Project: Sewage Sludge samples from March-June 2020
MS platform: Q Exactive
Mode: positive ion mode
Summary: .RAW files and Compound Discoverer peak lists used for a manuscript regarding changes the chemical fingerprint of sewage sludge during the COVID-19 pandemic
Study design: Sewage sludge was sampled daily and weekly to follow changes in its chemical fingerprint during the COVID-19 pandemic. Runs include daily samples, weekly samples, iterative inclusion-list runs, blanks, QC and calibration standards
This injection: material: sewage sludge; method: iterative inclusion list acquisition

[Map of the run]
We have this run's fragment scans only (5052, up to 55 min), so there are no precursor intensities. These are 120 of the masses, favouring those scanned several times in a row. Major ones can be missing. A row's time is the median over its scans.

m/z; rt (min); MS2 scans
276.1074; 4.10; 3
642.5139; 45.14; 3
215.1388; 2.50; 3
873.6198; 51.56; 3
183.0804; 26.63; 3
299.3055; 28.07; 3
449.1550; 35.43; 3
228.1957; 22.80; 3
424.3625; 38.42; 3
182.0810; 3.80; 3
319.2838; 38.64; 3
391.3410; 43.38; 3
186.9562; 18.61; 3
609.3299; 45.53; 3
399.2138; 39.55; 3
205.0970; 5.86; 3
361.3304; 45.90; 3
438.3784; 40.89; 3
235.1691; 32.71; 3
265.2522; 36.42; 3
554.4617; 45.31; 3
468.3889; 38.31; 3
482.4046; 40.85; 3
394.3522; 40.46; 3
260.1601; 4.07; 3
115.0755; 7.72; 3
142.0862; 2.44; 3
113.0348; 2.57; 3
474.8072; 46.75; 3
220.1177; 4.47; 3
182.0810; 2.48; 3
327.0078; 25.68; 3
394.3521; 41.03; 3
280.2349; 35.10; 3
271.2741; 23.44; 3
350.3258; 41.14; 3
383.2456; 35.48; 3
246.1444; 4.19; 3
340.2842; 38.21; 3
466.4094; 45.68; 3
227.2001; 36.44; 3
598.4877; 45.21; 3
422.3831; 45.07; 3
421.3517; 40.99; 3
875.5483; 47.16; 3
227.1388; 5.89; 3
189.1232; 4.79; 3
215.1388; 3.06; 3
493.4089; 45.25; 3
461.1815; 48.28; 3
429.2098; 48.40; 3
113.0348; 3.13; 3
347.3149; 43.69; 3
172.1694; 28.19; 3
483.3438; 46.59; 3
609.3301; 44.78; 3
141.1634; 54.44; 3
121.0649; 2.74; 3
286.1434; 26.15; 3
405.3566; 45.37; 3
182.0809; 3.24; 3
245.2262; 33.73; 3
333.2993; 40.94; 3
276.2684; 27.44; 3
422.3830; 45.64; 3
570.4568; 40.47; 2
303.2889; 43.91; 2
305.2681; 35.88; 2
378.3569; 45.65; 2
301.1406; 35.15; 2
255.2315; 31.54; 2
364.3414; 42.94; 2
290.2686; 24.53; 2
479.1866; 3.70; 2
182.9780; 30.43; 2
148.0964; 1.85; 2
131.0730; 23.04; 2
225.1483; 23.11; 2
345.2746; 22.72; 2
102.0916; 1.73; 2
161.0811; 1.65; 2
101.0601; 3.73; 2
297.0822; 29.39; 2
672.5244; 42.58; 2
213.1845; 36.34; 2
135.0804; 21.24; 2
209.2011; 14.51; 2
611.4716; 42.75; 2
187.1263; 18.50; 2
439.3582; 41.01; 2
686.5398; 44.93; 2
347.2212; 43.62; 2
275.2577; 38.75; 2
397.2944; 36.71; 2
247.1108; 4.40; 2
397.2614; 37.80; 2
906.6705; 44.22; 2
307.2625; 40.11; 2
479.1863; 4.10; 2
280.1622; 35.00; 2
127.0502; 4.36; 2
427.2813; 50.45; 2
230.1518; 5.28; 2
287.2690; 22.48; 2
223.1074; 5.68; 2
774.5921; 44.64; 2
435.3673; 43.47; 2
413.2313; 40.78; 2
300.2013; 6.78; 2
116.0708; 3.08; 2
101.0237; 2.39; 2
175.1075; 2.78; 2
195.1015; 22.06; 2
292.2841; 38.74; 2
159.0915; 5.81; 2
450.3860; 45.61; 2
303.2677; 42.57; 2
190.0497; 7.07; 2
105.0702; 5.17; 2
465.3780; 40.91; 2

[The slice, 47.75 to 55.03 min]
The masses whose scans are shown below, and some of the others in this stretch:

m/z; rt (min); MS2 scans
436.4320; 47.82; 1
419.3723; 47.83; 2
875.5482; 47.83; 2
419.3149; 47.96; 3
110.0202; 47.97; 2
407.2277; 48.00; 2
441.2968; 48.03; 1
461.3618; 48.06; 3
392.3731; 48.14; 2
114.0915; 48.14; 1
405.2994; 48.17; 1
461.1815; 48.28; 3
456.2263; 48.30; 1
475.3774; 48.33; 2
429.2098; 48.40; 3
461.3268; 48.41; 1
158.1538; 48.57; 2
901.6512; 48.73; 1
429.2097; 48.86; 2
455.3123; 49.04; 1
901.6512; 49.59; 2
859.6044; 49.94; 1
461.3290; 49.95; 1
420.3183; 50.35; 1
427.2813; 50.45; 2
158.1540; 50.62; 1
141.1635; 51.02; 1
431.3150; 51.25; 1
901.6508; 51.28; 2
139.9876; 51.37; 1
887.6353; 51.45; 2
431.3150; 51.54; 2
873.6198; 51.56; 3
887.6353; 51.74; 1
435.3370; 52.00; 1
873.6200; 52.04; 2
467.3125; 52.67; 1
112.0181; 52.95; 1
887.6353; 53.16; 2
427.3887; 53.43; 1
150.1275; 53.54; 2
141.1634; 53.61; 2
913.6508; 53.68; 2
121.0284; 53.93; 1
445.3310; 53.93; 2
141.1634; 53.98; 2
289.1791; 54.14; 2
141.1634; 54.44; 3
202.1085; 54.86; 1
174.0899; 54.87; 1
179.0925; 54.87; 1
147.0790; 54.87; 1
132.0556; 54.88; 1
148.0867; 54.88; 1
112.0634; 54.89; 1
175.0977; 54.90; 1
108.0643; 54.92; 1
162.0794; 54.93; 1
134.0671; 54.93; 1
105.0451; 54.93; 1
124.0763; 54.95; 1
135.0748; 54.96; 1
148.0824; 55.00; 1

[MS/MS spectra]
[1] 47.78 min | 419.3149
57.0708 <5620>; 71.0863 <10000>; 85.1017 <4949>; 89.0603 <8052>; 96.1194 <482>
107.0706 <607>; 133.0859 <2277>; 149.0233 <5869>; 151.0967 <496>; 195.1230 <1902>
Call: Likely formula C26H42O4 ([M+H]+, ion C26H43O4+). Class: Benzene and substituted derivatives.
Peaks:
57.0708 C4H9+
71.0863 C5H11+
85.1017 C6H13+
107.0706 C4H11O3+
149.0233 C8H5O3+
151.0967 C6H15O4+

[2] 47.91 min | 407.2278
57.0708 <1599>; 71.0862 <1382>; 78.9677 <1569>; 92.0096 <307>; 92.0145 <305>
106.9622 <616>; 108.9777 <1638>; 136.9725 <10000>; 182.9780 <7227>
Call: Likely formula C20H38O4S2 ([M+H]+, ion C20H39O4S2+).
Chance of each structure for C20H38O4S2 [M+H]+:
CCCCC(CC)COC(=O)CSSCC(=O)OCC(CC)CCCC (0.40)
CC(C)CCCCCOC(=O)CSSCC(=O)OCCCCCC(C)C (0.06)
octyl 2-[(2-octoxy-2-oxoethyl)disulfanyl]acetate, CCCCCCCCOC(=O)CSSCC(=O)OCCCCCCCC (0.04)
not listed (0.50)
Peaks:
57.0708 C4H9+
71.0862 C5H11+
78.9677 CH3S2+
106.9622 C2H3OS2+
108.9777 C2H5OS2+
136.9725 C3H5O2S2+
182.9780 C4H7O4S2+

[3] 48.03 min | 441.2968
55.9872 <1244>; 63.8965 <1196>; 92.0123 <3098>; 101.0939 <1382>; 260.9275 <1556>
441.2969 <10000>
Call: Ion formula C26H42NaO4+; adduct and structure open. This ion alone may not settle the call.

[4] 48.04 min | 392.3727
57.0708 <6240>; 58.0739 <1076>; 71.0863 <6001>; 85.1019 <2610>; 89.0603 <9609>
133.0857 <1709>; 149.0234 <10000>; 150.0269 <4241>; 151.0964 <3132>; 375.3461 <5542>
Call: Likely formula C22H46O4 ([M+NH4]+, ion C22H50NO4+).
Chance of each structure for C22H46O4 [M+NH4]+:
2-[2-(2-hexadecoxyethoxy)ethoxy]ethanol, CCCCCCCCCCCCCCCCOCCOCCOCCO (0.52)
2-[2-[2-(2-hexyldecoxy)ethoxy]ethoxy]ethanol, CCCCCCCCC(CCCCCC)COCCOCCOCCO (0.04)
CC(C)CCCCCCCCCCCCCOCCOCCOCCO (in silico) (0.03)
not listed (0.41)
Peaks:
57.0708 C4H9+
71.0863 C5H11+
85.1019 C6H13+
151.0964 C6H15O4+

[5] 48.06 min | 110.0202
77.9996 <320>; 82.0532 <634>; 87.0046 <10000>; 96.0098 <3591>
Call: Likely inorganic or metal-containing ion.

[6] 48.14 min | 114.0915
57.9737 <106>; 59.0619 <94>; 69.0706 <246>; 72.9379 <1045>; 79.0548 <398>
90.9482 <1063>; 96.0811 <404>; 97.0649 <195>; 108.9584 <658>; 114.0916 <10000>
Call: Best ion formula, uncertain: C6H12NO+.

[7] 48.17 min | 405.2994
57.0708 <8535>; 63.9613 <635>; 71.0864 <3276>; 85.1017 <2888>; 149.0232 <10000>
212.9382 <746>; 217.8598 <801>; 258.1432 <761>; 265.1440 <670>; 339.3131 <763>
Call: Likely formula C25H40O4 ([M+H]+, ion C25H41O4+). Class: Benzene and substituted derivatives.
Chance of each structure for C25H40O4 [M+H]+:
1-O-heptyl 2-O-(8-methylnonyl) benzene-1,2-dicarboxylate, CCCCCCCOC(=O)c1ccccc1C(=O)OCCCCCCCC(C)C (0.20)
CC(C)CCCCCCCOC(=O)c1ccccc1C(=O)OCCCCC(C)C (in silico) (0.10)
CC(C)CCCCCCOC(=O)c1ccccc1C(=O)OCCCCCC(C)C (0.05)
CCCCCCCCCCOC(=O)c1ccccc1C(=O)OC(C(C)C)C(C)C (0.04)
not listed (0.61)
Peaks:
57.0708 C4H9+
71.0864 C5H11+
85.1017 C6H13+
149.0232 C8H5O3+
265.1440 C15H21O4+

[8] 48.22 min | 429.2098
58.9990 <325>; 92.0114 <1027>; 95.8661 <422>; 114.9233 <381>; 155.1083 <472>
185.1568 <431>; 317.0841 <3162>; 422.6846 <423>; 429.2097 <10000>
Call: Best ion formula, uncertain: C20H38NaO4S2+. This ion alone may not settle the call.

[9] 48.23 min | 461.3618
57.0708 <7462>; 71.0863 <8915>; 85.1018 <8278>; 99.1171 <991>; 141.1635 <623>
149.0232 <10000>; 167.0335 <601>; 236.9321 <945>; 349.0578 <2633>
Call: Tentatively CC(C)CCCCCCCCOC(=O)c1ccccc1C(=O)OCCCCCCCC(C)C or a related isomer (C29H48O4, [M+H]+). Class: Benzene and substituted derivatives.
Chance of each structure for C29H48O4 [M+H]+:
CC(C)CCCCCCCCOC(=O)c1ccccc1C(=O)OCCCCCCCC(C)C (0.16)
1-O-decyl 2-O-undecyl benzene-1,2-dicarboxylate, CCCCCCCCCCCOC(=O)c1ccccc1C(=O)OCCCCCCCCCC (0.08)
CC(C)CCCCCCCCCCOC(=O)c1ccccc1C(=O)OCCCCCC(C)C (0.05)
1-O-decyl 2-O-(9-methyldecyl) benzene-1,2-dicarboxylate, CCCCCCCCCCOC(=O)c1ccccc1C(=O)OCCCCCCCCC(C)C (0.04)
2-O-(8-methylnonyl) 1-O-undecyl benzene-1,2-dicarboxylate, CCCCCCCCCCCOC(=O)c1ccccc1C(=O)OCCCCCCCC(C)C (0.03)
not listed (0.64)
Peaks:
57.0708 C4H9+
71.0863 C5H11+
85.1018 C6H13+
99.1171 C7H15+
141.1635 C10H21+
149.0232 C8H5O3+
167.0335 C8H7O4+

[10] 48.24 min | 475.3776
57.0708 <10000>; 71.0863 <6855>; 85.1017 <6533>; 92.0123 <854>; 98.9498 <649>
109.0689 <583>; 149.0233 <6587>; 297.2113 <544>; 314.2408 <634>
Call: Likely formula C30H50O4 ([M+H]+, ion C30H51O4+). Class: Benzene and substituted derivatives.
Chance of each structure for C30H50O4 [M+H]+:
bis(9-methyldecyl) benzene-1,2-dicarboxylate, CC(C)CCCCCCCCOC(=O)c1ccccc1C(=O)OCCCCCCCCC(C)C (0.15)
Diundecyl phthalate, CCCCCCCCCCCOC(=O)c1ccccc1C(=O)OCCCCCCCCCCC (0.07)
bis(3,7,7-trimethyloctyl) benzene-1,2-dicarboxylate, CC(CCCC(C)(C)C)CCOC(=O)c1ccccc1C(=O)OCCC(C)CCCC(C)(C)C (0.05)
not listed (0.73)
Peaks:
57.0708 C4H9+
71.0863 C5H11+
85.1017 C6H13+
149.0233 C8H5O3+

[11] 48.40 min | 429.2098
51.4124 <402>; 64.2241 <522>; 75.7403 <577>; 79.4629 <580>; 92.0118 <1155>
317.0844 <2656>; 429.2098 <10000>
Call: Best ion formula, uncertain: C20H38NaO4S2+. This ion alone may not settle the call.

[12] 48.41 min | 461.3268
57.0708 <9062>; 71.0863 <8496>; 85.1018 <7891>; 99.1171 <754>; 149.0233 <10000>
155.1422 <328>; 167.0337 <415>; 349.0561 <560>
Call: Small ions: 99.1171 C7H15+, 85.1018 C6H13+. No confident formula. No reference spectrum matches.

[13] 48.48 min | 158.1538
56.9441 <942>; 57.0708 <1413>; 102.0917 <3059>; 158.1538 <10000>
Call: Likely formula C9H19NO ([M+H]+, ion C9H20NO+).
Chance of each structure for C9H19NO [M+H]+:
N-tert-butyl-2,2-dimethylpropanamide, CC(C)(C)NC(=O)C(C)(C)C (0.12)
N,N-dibutylformamide, CCCCN(C=O)CCCC (0.04)
not listed (0.84)
Peaks:
57.0708 C4H9+
102.0917 C5H12NO+
158.1538 C9H20NO+ (precursor)

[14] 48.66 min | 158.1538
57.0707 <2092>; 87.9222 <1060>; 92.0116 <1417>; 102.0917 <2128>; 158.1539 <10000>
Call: Likely formula C9H19NO ([M+H]+, ion C9H20NO+).
Chance of each structure for C9H19NO [M+H]+:
N,N-dibutylformamide, CCCCN(C=O)CCCC (0.35)
not listed (0.65)
Peaks:
57.0707 C4H9+
102.0917 C5H12NO+
158.1539 C9H20NO+ (precursor)

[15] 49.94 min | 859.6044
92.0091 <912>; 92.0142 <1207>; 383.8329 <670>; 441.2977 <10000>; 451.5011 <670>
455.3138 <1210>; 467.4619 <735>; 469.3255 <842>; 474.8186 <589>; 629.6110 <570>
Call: Best ion formula, uncertain: C52H84NaO8+.
Peaks:
441.2977 C26H42NaO4+
455.3138 C27H44NaO4+
467.4619 C34H59+

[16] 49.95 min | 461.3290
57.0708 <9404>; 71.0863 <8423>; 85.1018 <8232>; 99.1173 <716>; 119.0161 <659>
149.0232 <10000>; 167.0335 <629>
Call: Small ions: 99.1173 C7H15+, 85.1018 C6H13+. No confident formula. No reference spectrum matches.

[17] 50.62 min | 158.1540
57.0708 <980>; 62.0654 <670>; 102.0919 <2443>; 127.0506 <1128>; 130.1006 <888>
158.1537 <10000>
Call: Likely formula C9H19NO ([M+H]+, ion C9H20NO+).
Chance of each structure for C9H19NO [M+H]+:
N,N-dibutylformamide, CCCCN(C=O)CCCC (0.35)
N-tert-butyl-2,2-dimethylpropanamide, CC(C)(C)NC(=O)C(C)(C)C (0.06)
not listed (0.59)
Peaks:
57.0708 C4H9+
102.0919 C5H12NO+
158.1537 C9H20NO+ (precursor)

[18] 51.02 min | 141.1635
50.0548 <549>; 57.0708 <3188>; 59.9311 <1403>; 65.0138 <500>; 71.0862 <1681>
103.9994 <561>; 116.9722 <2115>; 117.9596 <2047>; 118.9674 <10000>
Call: Ion formula C10H21+; adduct and structure open. Much of the strong signal is not assigned to this ion.

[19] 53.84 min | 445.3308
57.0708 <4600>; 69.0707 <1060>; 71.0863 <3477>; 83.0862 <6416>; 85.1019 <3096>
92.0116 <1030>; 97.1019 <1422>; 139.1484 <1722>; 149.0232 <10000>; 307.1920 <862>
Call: Likely formula C28H44O4 ([M+H]+, ion C28H45O4+).
Peaks:
57.0708 C4H9+
69.0707 C5H9+
71.0863 C5H11+
83.0862 C6H11+
85.1019 C6H13+
97.1019 C7H13+
139.1484 C10H19+
149.0232 C8H5O3+
307.1920 C18H27O4+

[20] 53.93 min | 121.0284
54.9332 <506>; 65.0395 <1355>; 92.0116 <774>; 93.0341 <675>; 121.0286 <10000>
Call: Likely formula C7H4O2 ([M+H]+, ion C7H5O2+).
Chance of each structure for C7H4O2 [M+H]+:
cyclopenta[b]furan-2-one, O=C1C=C2C=CC=C2O1 (0.07)
8-oxabicyclo[3.2.1]octa-1,4,6-trien-3-one, O=c1cc2ccc(c1)o2 (0.04)
not listed (0.89)
Peaks:
65.0395 C5H5+
93.0341 C6H5O+
121.0286 C7H5O2+ (precursor)

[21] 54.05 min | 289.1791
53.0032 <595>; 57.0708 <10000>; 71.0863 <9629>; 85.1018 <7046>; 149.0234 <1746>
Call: Best ion formula, uncertain: C18H25O3+. This ion alone may not settle the call.
Peaks:
53.0032 C3HO+
57.0708 C4H9+
71.0863 C5H11+
85.1018 C6H13+
149.0234 C8H5O3+

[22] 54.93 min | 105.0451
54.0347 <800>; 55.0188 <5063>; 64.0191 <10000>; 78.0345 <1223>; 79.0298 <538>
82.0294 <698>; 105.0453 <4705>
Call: Neutral losses: HCN to 78.0345. Small ions: 78.0345 C5H4N+. No confident formula. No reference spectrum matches.

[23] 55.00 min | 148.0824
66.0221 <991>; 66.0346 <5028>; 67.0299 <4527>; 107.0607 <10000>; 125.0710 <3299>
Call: No confident formula. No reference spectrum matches.

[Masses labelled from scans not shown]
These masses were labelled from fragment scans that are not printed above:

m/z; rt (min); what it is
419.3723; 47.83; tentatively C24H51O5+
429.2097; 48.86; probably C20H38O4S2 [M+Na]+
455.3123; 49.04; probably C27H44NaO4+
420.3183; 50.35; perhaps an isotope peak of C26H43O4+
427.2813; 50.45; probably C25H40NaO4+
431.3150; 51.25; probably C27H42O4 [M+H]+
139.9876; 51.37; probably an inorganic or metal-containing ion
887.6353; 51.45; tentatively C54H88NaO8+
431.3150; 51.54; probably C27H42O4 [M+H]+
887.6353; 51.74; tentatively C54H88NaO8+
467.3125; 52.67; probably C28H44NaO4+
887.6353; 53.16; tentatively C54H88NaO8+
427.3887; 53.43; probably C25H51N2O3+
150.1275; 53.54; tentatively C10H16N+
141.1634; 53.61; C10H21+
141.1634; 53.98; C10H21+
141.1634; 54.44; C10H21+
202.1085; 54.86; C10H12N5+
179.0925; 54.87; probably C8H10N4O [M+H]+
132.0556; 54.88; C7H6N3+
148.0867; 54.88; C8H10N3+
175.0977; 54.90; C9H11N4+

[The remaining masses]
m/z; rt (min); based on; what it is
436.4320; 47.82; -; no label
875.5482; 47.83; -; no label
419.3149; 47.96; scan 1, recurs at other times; probably C26H42O4 [M+H]+ (perhaps background, or a peak's tail)
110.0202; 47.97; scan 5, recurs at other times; probably an inorganic or metal-containing ion (perhaps background, or a peak's tail)
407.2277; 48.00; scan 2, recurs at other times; probably C20H38O4S2 [M+H]+ (perhaps background, or a peak's tail)
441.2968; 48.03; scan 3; probably C26H42NaO4+
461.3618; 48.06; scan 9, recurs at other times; tentatively CC(C)CCCCCCCCOC(=O)c1ccccc1C(=O)OCCCCCCCC(C)C or an isomer, C29H48O4 [M+H]+, usually a lab contaminant (perhaps background, or a peak's tail)
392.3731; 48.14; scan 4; probably C22H46O4 [M+NH4]+, in a PEG-type series, so probably a contaminant
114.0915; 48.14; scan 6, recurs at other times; tentatively C6H12NO+ (perhaps background, or a peak's tail)
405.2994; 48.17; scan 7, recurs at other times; probably C25H40O4 [M+H]+ (perhaps background, or a peak's tail)
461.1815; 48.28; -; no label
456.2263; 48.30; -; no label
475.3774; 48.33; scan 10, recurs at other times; probably C30H50O4 [M+H]+ (perhaps background, or a peak's tail)
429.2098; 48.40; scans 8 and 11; tentatively C20H38NaO4S2+
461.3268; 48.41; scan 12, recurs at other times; no label (perhaps background, or a peak's tail)
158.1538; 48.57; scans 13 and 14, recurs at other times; probably C9H19NO [M+H]+ (perhaps background, or a peak's tail)
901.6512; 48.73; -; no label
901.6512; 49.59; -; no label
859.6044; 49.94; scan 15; tentatively C52H84NaO8+
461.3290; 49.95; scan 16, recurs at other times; no label (perhaps background, or a peak's tail)
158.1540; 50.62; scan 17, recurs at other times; probably C9H19NO [M+H]+ (perhaps background, or a peak's tail)
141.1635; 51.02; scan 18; probably C10H21+ (the spectrum may be mixed)
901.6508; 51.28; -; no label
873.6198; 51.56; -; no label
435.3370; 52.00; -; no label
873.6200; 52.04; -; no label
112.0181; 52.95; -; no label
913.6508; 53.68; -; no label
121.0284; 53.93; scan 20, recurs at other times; probably C7H4O2 [M+H]+ (perhaps background, or a peak's tail)
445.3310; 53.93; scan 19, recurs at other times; probably C28H44O4 [M+H]+ (perhaps background, or a peak's tail)
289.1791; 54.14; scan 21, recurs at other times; tentatively C18H25O3+ (perhaps background, or a peak's tail)
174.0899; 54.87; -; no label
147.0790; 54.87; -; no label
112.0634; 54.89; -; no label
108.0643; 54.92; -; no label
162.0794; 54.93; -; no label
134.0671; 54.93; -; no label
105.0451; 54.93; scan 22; no label
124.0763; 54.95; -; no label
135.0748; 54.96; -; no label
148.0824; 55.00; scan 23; no label